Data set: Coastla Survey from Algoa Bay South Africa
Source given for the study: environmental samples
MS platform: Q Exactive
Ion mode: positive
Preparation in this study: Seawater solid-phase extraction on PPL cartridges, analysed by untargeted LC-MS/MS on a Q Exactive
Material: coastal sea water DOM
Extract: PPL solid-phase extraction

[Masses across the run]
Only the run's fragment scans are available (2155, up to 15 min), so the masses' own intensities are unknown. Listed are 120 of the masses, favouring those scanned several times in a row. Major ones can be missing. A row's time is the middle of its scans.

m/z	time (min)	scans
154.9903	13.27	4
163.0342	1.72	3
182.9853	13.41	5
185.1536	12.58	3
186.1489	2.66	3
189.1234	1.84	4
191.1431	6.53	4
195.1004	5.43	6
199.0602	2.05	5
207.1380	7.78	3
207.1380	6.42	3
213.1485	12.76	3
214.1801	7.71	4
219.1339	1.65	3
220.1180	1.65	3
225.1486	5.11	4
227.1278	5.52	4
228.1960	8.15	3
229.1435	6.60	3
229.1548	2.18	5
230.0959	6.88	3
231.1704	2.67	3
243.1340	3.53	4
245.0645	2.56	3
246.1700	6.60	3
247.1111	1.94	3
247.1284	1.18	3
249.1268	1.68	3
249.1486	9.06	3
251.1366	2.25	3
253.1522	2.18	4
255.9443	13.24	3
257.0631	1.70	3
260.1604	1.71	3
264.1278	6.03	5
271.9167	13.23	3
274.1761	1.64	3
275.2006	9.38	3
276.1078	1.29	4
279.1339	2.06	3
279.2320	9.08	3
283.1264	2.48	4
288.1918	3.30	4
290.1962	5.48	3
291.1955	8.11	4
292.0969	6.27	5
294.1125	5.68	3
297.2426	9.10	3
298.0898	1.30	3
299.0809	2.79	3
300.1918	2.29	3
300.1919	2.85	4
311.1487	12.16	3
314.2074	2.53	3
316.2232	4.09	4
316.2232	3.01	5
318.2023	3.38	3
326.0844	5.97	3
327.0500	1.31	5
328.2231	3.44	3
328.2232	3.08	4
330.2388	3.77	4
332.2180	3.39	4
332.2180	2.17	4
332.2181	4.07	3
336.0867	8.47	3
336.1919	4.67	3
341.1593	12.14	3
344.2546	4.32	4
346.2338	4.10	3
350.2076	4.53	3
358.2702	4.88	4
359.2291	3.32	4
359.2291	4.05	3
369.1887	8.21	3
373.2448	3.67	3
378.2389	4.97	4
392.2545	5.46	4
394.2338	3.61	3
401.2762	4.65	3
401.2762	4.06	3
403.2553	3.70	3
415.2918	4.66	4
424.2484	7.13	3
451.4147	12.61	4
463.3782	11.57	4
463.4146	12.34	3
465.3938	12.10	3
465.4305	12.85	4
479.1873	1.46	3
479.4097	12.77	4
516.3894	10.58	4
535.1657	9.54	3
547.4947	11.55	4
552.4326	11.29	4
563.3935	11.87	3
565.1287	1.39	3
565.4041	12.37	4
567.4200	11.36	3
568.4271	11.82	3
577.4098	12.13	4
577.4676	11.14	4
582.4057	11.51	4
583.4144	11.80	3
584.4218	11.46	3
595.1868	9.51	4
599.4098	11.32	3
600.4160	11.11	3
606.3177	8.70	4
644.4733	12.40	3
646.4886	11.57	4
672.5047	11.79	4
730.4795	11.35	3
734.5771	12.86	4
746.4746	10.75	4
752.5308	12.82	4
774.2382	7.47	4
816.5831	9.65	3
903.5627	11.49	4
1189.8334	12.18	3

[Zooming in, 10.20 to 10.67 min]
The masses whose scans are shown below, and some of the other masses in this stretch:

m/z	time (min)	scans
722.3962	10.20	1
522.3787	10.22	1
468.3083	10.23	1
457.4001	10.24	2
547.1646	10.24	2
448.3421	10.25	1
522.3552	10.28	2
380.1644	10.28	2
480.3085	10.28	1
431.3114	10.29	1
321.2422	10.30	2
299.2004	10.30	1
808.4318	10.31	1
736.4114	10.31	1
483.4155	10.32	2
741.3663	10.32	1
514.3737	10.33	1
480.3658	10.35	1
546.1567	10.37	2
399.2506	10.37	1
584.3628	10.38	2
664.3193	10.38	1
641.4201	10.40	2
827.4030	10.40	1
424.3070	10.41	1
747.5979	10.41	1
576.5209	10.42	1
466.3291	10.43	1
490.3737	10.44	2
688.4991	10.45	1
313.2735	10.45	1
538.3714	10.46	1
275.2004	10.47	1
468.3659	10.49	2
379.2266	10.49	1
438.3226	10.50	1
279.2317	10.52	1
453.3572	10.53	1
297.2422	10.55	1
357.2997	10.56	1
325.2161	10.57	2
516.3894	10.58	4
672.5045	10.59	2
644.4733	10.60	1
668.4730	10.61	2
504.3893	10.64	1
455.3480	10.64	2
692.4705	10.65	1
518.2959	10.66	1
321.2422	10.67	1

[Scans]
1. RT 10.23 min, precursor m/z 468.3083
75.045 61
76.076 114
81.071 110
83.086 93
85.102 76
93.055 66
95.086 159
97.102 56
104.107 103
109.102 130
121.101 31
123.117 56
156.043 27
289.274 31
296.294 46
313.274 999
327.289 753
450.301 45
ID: LPE 17:0, C22H46NO7P, [M+H]+; lysophosphatidylethanolamine by its class-specific fragments. The spectrum gives chain length, not branching or attachment site.
Fragment ions:
  75.045 C3H7O2+
  76.076 C3H10NO+
  81.071 C6H9+
  83.086 C6H11+
  85.102 C6H13+
  93.055 C3H9O3+
  95.086 C7H11+
  97.102 C7H13+
  109.102 C8H13+
  123.117 C9H15+
  313.274 C19H37O3+
  327.289 C20H39O3+

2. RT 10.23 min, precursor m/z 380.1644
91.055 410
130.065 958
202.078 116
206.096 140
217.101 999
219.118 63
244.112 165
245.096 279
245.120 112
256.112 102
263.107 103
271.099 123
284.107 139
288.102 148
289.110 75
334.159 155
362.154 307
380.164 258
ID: Likely formula C26H21NO2 ([M+H]+, ion C26H22NO2+).
Fragment ions:
  91.055 C7H7+
  130.065 C9H8N+
  202.078 C16H10+•
  206.096 C15H12N+
  217.101 C17H13+
  219.118 C17H15+
  244.112 C18H14N+
  245.096 C18H13O+
  245.120 C18H15N+•
  256.112 C19H14N+
  263.107 C18H15O2+
  271.099 C19H13NO+•
  284.107 C20H14NO+ loss of C6H8O
  288.102 C19H14NO2+ loss of C7H8
  334.159 C25H20N+ loss of CH2O2
  362.154 C26H20NO+ loss of H2O
  380.164 C26H22NO2+ precursor

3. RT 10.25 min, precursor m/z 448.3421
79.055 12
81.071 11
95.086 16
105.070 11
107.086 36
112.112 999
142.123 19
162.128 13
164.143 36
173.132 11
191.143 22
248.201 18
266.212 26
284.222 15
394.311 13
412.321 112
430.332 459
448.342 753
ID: Composition C27H46NO4+; not identified further. Class: Steroids and steroid derivatives.
Fragment ions:
  112.112 C7H14N+
  412.321 C27H42NO2+ loss of 2 H2O
  430.332 C27H44NO3+ loss of H2O
  448.342 C27H46NO4+ precursor

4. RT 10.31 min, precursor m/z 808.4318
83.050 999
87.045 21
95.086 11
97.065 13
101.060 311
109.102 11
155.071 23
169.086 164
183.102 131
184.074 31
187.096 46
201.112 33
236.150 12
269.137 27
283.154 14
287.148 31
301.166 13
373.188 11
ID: Likely formula C38H62O17 ([M+NH4]+, ion C38H66NO17+).
Fragment ions:
  83.050 C5H7O+
  101.060 C5H9O2+
  169.086 C9H13O3+
  183.102 C10H15O3+
  187.096 C9H15O4+

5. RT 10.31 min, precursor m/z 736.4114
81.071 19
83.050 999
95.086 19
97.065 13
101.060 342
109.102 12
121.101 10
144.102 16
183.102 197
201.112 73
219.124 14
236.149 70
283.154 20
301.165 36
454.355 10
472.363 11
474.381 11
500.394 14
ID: Best ion formula, uncertain: C35H62NO15+.
Fragment ions:
  83.050 C5H7O+
  101.060 C5H9O2+
  183.102 C10H15O3+
  201.112 C10H17O4+
  236.149 C10H22NO5+

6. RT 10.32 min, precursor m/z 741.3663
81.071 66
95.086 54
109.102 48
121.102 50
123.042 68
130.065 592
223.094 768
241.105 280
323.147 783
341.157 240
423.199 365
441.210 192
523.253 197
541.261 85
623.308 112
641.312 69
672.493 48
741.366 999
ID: Likely formula C35H58O15 ([M+Na]+, ion C35H58NaO15+).
Fragment ions:
  81.071 C6H9+
  95.086 C7H11+
  109.102 C8H13+
  121.102 C9H13+
  123.042 C5H8NaO2+
  223.094 C10H16NaO4+
  241.105 C10H18NaO5+
  323.147 C15H24NaO6+
  423.199 C20H32NaO8+
  441.210 C20H34NaO9+
  523.253 C25H40NaO10+
  623.308 C32H47O12+
  741.366 C35H58NaO15+ precursor

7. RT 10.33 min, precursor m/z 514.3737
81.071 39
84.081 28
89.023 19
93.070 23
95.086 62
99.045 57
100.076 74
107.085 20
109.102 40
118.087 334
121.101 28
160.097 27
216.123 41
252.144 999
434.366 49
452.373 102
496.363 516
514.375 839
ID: Composition C28H52NO7+; not identified further.
Fragment ions:
  95.086 C7H11+
  99.045 C5H7O2+
  100.076 C5H10NO+
  109.102 C8H13+
  118.087 C5H12NO2+
  216.123 C10H18NO4+
  252.144 C10H22NO6+
  452.373 C27H50NO4+ loss of CH2O3
  496.363 C28H50NO6+ loss of H2O
  514.375 C28H52NO7+ precursor

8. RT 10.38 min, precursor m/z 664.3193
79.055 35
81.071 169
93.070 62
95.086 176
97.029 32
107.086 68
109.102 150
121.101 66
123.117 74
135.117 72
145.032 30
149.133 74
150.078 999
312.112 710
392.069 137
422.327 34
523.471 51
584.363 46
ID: Low-mass fragments fit 150.078 C6H8N5+, 149.133 C11H17+, 135.117 C10H15+, 123.117 C9H15+, 121.101 C9H13+, 109.102 C8H13+, 107.086 C8H11+, 95.086 C7H11+, 93.070 C7H9+, 81.071 C6H9+. No confident formula. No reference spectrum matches.

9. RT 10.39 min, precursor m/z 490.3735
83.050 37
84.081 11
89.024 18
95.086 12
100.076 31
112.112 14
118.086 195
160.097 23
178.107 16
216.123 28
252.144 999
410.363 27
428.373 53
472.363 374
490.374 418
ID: Best ion formula, uncertain: C26H52NO7+.
Fragment ions:
  118.086 C5H12NO2+
  252.144 C10H22NO6+
  428.373 C25H50NO4+ loss of CH2O3
  472.363 C26H50NO6+ loss of H2O
  490.374 C26H52NO7+ precursor

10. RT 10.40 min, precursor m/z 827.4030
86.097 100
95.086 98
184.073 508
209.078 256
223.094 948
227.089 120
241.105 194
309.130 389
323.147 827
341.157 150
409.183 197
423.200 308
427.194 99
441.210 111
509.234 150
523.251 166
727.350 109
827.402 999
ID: Low-mass fragments fit 95.086 C7H11+. No confident formula. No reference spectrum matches.

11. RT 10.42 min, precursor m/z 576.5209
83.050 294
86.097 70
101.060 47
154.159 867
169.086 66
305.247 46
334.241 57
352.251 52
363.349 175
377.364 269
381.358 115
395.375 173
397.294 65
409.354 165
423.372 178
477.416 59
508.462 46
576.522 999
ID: Low-mass fragments fit 154.159 C10H20N+, 101.060 C5H9O2+, 86.097 C5H12N+, 83.050 C5H7O+. No confident formula. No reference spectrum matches.

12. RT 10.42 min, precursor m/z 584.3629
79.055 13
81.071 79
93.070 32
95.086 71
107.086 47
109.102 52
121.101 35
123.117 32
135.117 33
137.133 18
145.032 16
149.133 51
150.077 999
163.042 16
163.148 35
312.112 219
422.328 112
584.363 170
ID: Low-mass fragments fit 150.077 C6H8N5+, 149.133 C11H17+, 109.102 C8H13+, 95.086 C7H11+, 81.071 C6H9+. No confident formula. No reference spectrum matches.

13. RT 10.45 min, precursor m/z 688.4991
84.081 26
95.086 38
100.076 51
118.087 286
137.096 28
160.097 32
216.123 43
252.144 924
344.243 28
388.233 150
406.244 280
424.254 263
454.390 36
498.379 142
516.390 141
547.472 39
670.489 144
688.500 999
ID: Ion C37H70NO10+; neutral C37H69NO10, RDBE 4; structure open.
Fragment ions:
  95.086 C7H11+
  100.076 C5H10NO+
  118.087 C5H12NO2+
  216.123 C10H18NO4+
  252.144 C10H22NO6+
  388.233 C19H34NO7+
  406.244 C19H36NO8+
  424.254 C19H38NO9+
  498.379 C28H52NO6+
  516.390 C28H54NO7+
  547.472 C35H63O4+
  670.489 C37H68NO9+ loss of H2O
  688.500 C37H70NO10+ precursor

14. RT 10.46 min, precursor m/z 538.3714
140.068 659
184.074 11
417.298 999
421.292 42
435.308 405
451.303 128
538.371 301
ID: Tentatively LDGCC 18:1, CCCCCCCCC=CCCCCCCCC(=O)OCC(O)COC(OCC[N+](C)(C)C)C(=O)[O-] or a related isomer (C28H53NO7, [M+Na]+). Another ion of the same compound would help confirm this.
Fragment ions:
  140.068 C5H11NNaO2+
  417.298 C24H42NaO4+
  421.292 C23H42NaO5+
  435.308 C24H44NaO5+
  451.303 C24H44NaO6+ loss of C4H9NO
  538.371 C28H53NNaO7+ precursor

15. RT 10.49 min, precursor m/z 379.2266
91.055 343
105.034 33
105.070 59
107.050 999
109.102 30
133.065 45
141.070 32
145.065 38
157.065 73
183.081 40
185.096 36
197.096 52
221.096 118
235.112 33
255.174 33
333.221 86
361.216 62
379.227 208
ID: Composition C25H31O3+; not identified further.
Fragment ions:
  91.055 C7H7+
  105.070 C8H9+
  107.050 C7H7O+
  133.065 C9H9O+
  157.065 C11H9O+
  197.096 C14H13O+
  221.096 C16H13O+
  333.221 C24H29O+ loss of CH2O2
  361.216 C25H29O2+ loss of H2O
  379.227 C25H31O3+ precursor

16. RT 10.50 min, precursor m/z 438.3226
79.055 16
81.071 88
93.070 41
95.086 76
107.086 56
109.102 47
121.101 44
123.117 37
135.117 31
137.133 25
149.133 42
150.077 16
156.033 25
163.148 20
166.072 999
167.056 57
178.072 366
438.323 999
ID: Likely formula C26H39N5O ([M+H]+, ion C26H40N5O+). Class: Prenol lipids.
Possible structures for C26H39N5O [M+H]+ (probability):
  C=C1CCC2C(C)(C)CCCC2(C)C1CCC(C)=CCn1c(=O)n(C)c2ncnc(N)c21 (0.14)
  CC(=CCn1c(=O)n(C)c2ncnc(N)c21)CCC1(C)C(C)CCC2(C)C(C)=CCCC21 (0.09)
  C=C1CCC2C(C)(C)CCCC2(C)C1CCC(C)=CCn1c[n+](C)c2ncnc(N[O-])c21 (0.04)
  none of these (0.73)
Fragment ions:
  81.071 C6H9+
  93.070 C7H9+
  95.086 C7H11+
  107.086 C8H11+
  109.102 C8H13+
  121.101 C9H13+
  149.133 C11H17+
  166.072 C6H8N5O+
  178.072 C7H8N5O+
  438.323 C26H40N5O+ precursor

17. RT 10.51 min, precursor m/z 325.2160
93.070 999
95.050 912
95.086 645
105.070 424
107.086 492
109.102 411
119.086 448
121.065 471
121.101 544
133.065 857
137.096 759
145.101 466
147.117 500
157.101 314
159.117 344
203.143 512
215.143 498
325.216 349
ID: Composition C22H29O2+; not identified further.
Fragment ions:
  93.070 C7H9+
  95.050 C6H7O+
  95.086 C7H11+
  105.070 C8H9+
  107.086 C8H11+
  109.102 C8H13+
  119.086 C9H11+
  121.065 C8H9O+
  121.101 C9H13+
  133.065 C9H9O+
  137.096 C9H13O+
  145.101 C11H13+
  147.117 C11H15+
  157.101 C12H13+
  159.117 C12H15+
  203.143 C14H19O+
  215.143 C15H19O+
  325.216 C22H29O2+ precursor

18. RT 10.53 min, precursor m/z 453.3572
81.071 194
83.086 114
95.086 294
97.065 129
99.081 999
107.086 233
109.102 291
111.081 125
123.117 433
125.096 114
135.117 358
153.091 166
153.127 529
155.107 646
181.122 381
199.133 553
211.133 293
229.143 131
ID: Best ion formula, uncertain: C27H49O5+.
Fragment ions:
  81.071 C6H9+
  83.086 C6H11+
  95.086 C7H11+
  97.065 C6H9O+
  99.081 C6H11O+
  107.086 C8H11+
  109.102 C8H13+
  111.081 C7H11O+
  123.117 C9H15+
  125.096 C8H13O+
  135.117 C10H15+
  153.091 C9H13O2+
  153.127 C10H17O+
  155.107 C9H15O2+
  181.122 C11H17O2+
  199.133 C11H19O3+
  211.133 C12H19O3+
  229.143 C12H21O4+

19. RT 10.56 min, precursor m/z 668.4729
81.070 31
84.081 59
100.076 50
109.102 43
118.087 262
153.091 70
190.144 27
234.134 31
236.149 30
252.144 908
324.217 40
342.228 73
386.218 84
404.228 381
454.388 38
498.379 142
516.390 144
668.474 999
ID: Best ion formula, uncertain: C37H66NO9+.
Fragment ions:
  84.081 C5H10N+
  100.076 C5H10NO+
  109.102 C8H13+
  118.087 C5H12NO2+
  153.091 C9H13O2+
  252.144 C10H22NO6+
  324.217 C18H30NO4+
  342.228 C18H32NO5+
  386.218 C19H32NO7+
  404.228 C19H34NO8+
  498.379 C28H52NO6+
  516.390 C28H54NO7+
  668.474 C37H66NO9+ precursor

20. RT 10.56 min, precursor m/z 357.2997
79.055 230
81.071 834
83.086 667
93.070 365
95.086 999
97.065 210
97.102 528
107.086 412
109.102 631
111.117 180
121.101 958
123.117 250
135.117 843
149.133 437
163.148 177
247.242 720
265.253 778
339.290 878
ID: MG 18:1, C21H40O4, [M+H]+ (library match). Double-bond position and branching are not determined. Compound class: monoacylglycerol.
Fragment ions:
  81.071 C6H9+
  83.086 C6H11+
  93.070 C7H9+
  95.086 C7H11+
  97.065 C6H9O+
  97.102 C7H13+
  107.086 C8H11+
  109.102 C8H13+
  111.117 C8H15+
  121.101 C9H13+
  123.117 C9H15+
  135.117 C10H15+
  149.133 C11H17+
  163.148 C12H19+
  247.242 C18H31+
  265.253 C18H33O+ loss of C3H8O3
  339.290 C21H39O3+ loss of H2O

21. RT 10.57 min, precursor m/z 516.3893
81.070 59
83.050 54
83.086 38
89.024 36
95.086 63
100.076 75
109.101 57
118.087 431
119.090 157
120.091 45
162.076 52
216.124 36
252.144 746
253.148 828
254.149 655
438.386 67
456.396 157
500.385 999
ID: Best ion formula, uncertain: C28H54NO7+. This scan alone may not settle the call.
Fragment ions:
  81.070 C6H9+
  83.050 C5H7O+
  95.086 C7H11+
  100.076 C5H10NO+
  109.101 C8H13+
  118.087 C5H12NO2+
  162.076 C6H12NO4+
  252.144 C10H22NO6+
  253.148 C17H19NO+•

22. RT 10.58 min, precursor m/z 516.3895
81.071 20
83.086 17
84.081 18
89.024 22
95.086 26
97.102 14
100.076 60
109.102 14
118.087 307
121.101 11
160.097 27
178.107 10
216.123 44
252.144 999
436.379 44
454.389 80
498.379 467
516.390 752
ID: Best ion formula, uncertain: C28H54NO7+.
Fragment ions:
  100.076 C5H10NO+
  118.087 C5H12NO2+
  216.123 C10H18NO4+
  252.144 C10H22NO6+
  436.379 C27H50NO3+ loss of CH4O4
  454.389 C27H52NO4+ loss of CH2O3
  498.379 C28H52NO6+ loss of H2O
  516.390 C28H54NO7+ precursor

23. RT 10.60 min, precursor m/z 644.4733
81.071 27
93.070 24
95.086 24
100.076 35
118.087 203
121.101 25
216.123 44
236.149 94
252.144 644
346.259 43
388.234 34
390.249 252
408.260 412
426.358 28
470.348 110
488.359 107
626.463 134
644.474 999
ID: Composition C35H66NO9+; not identified further.
Fragment ions:
  81.071 C6H9+
  100.076 C5H10NO+
  118.087 C5H12NO2+
  216.123 C10H18NO4+
  236.149 C10H22NO5+
  252.144 C10H22NO6+
  346.259 C18H36NO5+
  388.234 C19H34NO7+
  390.249 C19H36NO7+
  408.260 C19H38NO8+
  426.358 C25H48NO4+
  470.348 C26H48NO6+
  488.359 C26H50NO7+
  626.463 C35H64NO8+ loss of H2O
  644.474 C35H66NO9+ precursor

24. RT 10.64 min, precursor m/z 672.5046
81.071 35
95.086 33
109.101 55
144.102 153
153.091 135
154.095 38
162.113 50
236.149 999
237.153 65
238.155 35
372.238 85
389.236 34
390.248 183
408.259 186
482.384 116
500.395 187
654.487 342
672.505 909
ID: Low-mass fragments fit 144.102 C7H14NO2+, 109.101 C8H13+. No confident formula. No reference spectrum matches.

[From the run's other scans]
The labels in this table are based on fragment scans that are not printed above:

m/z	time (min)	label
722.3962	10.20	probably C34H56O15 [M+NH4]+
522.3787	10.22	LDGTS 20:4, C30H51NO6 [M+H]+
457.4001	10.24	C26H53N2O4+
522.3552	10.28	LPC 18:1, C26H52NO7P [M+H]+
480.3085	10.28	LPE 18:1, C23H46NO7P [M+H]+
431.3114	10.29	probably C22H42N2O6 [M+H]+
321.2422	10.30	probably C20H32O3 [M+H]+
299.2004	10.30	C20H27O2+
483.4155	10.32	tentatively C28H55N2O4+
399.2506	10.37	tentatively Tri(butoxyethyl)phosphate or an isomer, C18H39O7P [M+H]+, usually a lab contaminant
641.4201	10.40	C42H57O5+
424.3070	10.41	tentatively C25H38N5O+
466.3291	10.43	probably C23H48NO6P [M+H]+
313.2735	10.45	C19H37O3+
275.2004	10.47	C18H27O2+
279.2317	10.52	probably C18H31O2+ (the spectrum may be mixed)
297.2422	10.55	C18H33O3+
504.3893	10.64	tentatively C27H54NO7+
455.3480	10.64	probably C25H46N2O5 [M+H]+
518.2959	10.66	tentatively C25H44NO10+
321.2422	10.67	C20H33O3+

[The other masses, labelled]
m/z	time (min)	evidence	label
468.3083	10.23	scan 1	LPE 17:0, C22H46NO7P [M+H]+
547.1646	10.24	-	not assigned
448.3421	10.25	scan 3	C27H46NO4+
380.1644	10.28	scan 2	probably C26H21NO2 [M+H]+
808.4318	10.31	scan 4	probably C38H62O17 [M+NH4]+
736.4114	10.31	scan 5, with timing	probably [M+NH4]+ of the molecule that gives 741.3663 (C35H58O15)
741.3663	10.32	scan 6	probably C35H58O15 [M+Na]+
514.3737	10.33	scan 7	C28H52NO7+
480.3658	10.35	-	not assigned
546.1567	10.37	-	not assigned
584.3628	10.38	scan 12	not assigned
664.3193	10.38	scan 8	not assigned
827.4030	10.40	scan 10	not assigned
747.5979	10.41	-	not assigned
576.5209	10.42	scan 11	not assigned
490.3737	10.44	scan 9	tentatively C26H52NO7+
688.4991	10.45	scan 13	C37H70NO10+
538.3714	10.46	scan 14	tentatively LDGCC 18:1 or an isomer, C28H53NO7 [M+Na]+
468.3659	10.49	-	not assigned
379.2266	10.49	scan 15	C25H31O3+
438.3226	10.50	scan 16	probably C26H39N5O [M+H]+
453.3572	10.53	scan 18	tentatively C27H49O5+
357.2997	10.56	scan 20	putatively MG 18:1, C21H40O4 [M+H]+
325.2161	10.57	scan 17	C22H29O2+
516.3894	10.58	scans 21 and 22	tentatively C28H54NO7+
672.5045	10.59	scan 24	not assigned
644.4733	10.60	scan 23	C35H66NO9+
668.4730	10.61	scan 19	tentatively C37H66NO9+
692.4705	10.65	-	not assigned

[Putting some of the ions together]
- At 10.32 min, 2 masses probably come from one molecule, C35H58O15: 741.3663 [M+Na]+ and 736.4114 [M+NH4]+.